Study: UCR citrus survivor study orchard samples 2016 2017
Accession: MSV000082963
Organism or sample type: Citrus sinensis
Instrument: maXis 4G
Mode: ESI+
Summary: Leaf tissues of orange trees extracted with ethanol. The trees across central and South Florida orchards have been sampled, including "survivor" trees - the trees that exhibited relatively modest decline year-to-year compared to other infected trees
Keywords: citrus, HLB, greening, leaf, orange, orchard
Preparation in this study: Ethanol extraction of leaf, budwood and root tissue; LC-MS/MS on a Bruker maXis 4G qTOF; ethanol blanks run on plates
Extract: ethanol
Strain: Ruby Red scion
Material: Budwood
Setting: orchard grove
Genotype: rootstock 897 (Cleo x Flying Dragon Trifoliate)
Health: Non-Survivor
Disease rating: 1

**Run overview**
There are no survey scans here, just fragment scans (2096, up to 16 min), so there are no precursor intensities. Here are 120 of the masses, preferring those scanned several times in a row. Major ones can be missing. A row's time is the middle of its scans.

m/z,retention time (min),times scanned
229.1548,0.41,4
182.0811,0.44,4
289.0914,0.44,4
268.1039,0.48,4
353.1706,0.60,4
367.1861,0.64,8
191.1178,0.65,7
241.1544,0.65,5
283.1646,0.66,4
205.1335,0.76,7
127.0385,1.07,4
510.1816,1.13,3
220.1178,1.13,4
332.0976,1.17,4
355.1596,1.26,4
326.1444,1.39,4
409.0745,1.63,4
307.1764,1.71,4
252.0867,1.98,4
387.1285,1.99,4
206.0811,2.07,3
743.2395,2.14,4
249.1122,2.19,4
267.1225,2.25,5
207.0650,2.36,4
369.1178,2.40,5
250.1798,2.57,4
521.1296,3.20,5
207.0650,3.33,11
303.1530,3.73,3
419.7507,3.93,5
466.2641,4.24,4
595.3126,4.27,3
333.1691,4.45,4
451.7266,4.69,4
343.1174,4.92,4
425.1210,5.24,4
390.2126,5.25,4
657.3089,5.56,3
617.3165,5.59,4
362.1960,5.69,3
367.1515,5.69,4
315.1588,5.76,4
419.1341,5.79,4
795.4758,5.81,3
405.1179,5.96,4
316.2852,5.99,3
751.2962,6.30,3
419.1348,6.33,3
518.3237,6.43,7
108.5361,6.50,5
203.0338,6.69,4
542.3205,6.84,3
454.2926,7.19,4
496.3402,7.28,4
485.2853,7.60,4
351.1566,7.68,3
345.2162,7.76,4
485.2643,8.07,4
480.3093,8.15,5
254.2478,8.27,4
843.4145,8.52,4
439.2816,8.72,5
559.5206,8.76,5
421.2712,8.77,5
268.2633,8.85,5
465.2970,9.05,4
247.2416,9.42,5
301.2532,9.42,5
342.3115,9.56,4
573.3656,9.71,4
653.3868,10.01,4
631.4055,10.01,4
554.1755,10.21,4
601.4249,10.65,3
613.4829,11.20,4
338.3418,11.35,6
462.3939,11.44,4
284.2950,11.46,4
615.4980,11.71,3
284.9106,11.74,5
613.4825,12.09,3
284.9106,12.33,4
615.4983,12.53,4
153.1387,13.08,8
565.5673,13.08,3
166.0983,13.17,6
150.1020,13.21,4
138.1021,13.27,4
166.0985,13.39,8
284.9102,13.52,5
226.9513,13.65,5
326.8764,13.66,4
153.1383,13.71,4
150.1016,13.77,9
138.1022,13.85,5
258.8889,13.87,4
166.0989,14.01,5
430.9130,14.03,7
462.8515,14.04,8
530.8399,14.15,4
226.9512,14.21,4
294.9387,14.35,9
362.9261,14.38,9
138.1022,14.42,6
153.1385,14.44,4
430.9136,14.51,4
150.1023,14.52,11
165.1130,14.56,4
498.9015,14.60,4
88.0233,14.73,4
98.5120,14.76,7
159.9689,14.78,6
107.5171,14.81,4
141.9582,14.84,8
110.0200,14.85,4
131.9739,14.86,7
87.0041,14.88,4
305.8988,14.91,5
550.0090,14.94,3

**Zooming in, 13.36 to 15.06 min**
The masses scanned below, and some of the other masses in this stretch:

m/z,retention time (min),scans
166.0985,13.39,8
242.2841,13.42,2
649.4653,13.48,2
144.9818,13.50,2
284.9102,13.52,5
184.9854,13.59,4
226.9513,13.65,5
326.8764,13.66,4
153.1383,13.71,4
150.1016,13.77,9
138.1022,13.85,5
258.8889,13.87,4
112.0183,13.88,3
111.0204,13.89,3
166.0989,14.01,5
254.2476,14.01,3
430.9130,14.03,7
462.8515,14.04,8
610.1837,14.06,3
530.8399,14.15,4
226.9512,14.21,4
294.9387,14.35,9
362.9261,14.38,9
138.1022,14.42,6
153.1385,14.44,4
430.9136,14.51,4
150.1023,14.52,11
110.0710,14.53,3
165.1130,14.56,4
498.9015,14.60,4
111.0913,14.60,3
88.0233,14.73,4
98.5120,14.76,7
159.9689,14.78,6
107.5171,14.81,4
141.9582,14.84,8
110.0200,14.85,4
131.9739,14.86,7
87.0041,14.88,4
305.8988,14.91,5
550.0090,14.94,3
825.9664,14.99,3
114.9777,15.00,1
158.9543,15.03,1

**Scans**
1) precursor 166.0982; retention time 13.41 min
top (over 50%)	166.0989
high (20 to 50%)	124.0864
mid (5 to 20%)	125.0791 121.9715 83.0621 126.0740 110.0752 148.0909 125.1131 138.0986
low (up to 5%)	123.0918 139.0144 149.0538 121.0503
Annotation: Neutral losses: C2H2O to 124.0864, HNCO to 123.0918. Low-mass fragments fit 124.0864 C6H10N3+, 123.0918 C7H11N2+.

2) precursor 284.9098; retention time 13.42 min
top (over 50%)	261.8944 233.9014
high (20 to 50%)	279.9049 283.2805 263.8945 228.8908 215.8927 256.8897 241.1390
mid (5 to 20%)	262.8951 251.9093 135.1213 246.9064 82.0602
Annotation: Likely inorganic or metal-containing ion.

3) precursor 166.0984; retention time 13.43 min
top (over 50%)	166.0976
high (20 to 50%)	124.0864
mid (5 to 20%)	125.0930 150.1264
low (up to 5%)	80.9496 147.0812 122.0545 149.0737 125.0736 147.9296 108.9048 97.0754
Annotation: Low-mass fragments fit 124.0864 C6H10N3+, 97.0754 C5H9N2+.

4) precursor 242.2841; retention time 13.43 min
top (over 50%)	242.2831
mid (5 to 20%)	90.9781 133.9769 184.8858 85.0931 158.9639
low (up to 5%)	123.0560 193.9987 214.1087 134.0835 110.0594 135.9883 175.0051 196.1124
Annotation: Ion formula probably C16H36N+.

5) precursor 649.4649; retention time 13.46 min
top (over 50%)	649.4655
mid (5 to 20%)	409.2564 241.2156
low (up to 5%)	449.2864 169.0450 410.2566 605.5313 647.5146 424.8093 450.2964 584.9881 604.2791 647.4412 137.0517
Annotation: Ion formula probably C36H66NaO8+.
Peaks:
  649.4655 precursor
  449.2864 C24H42NaO6+
  409.2564 C21H38NaO6+
  241.2156 C15H29O2+

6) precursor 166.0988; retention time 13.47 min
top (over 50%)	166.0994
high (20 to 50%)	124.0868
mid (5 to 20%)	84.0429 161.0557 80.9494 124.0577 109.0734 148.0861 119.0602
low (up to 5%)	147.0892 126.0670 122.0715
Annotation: Low-mass fragments fit 124.0868 C6H10N3+, 122.0715 C6H8N3+, 119.0602 C7H7N2+.

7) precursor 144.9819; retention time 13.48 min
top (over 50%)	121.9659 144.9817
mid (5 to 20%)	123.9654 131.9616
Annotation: Likely inorganic or metal-containing ion.

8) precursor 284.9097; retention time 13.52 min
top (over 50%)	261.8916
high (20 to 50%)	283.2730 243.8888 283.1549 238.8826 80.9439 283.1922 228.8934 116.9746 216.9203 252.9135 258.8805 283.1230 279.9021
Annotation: Likely inorganic or metal-containing ion.

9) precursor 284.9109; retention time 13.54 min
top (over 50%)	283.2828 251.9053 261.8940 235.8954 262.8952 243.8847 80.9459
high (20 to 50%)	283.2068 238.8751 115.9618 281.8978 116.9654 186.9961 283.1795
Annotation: Likely inorganic or metal-containing ion.

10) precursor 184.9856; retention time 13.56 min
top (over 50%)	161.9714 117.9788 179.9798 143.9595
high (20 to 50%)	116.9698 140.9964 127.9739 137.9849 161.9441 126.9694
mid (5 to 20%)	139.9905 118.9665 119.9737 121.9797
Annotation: Likely inorganic or metal-containing ion.

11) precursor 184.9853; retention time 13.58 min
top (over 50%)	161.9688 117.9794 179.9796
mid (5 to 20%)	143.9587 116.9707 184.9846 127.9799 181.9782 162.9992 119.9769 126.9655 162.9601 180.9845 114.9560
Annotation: Likely inorganic or metal-containing ion.

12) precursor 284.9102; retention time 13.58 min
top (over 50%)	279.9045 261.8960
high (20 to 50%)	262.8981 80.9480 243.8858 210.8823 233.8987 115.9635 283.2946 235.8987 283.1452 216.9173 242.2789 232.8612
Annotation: Likely inorganic or metal-containing ion.

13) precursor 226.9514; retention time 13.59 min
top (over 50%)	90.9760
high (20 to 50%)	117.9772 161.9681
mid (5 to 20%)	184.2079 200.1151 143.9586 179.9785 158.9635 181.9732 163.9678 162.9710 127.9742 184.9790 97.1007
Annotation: Likely salt cluster ion.

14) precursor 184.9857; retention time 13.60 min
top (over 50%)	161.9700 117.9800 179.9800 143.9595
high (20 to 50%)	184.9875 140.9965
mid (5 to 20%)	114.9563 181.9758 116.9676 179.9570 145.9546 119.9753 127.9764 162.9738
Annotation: Likely inorganic or metal-containing ion.

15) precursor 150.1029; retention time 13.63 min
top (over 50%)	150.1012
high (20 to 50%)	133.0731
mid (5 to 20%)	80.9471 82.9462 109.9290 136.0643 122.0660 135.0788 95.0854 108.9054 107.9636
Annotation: Ion formula C8H12N3+; adduct and structure open. This scan alone may not settle the call.

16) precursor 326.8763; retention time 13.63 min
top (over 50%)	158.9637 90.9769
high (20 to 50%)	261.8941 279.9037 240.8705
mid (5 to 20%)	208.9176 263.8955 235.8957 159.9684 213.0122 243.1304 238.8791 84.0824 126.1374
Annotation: Likely inorganic or metal-containing ion.

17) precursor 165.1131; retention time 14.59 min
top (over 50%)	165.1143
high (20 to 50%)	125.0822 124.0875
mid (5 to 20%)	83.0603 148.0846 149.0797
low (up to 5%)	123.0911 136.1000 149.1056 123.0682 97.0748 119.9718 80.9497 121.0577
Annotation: Ion formula C8H13N4+; adduct and structure open.
Peaks:
  165.1143 precursor
  125.0822 C5H9N4+ (C3H4 lost)
  124.0875 C6H10N3+ (C2H3N lost)
  123.0911 C7H11N2+ (CH2N2 lost)
  83.0603 C4H7N2+ (C4H6N2 lost)

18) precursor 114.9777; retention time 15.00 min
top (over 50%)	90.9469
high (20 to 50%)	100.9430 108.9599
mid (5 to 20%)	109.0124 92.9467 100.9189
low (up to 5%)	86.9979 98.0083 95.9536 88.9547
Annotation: Likely inorganic or metal-containing ion.

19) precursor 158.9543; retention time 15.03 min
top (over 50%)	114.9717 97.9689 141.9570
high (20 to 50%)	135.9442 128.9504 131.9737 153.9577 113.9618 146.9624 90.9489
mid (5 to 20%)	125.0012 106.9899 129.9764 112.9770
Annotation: Likely inorganic or metal-containing ion.

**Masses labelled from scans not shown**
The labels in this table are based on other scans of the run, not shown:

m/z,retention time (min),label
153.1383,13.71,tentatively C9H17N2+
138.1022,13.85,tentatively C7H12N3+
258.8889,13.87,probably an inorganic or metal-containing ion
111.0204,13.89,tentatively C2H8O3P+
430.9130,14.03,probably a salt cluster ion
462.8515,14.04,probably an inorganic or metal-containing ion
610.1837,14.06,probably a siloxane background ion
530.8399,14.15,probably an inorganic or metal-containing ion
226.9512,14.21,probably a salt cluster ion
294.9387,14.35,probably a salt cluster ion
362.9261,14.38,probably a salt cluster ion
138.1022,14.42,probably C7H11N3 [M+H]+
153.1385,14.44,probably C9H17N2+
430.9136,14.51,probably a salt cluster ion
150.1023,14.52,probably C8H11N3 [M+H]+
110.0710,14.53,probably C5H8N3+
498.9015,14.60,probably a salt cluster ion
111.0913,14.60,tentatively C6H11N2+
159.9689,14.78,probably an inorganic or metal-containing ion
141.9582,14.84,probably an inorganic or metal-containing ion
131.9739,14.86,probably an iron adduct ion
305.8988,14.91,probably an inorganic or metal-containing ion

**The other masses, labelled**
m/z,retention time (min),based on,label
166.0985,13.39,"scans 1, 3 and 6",unassigned
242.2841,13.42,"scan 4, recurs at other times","tentatively C16H36N+ (perhaps background, or a peak's tail)"
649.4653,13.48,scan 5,tentatively C36H66NaO8+
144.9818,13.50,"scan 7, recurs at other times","probably an inorganic or metal-containing ion (perhaps background, or a peak's tail)"
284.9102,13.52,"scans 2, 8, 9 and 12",probably an inorganic or metal-containing ion
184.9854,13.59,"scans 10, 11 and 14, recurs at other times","probably an inorganic or metal-containing ion (perhaps background, or a peak's tail)"
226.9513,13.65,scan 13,probably a salt cluster ion
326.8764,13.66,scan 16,probably an inorganic or metal-containing ion
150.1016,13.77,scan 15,probably C8H12N3+
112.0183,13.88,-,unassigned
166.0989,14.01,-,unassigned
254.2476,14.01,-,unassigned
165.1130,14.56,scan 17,C8H13N4+
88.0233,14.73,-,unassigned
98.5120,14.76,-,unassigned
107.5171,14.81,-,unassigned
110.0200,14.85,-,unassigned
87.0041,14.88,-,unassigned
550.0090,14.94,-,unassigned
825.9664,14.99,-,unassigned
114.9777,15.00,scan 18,probably an inorganic or metal-containing ion
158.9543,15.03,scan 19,probably an inorganic or metal-containing ion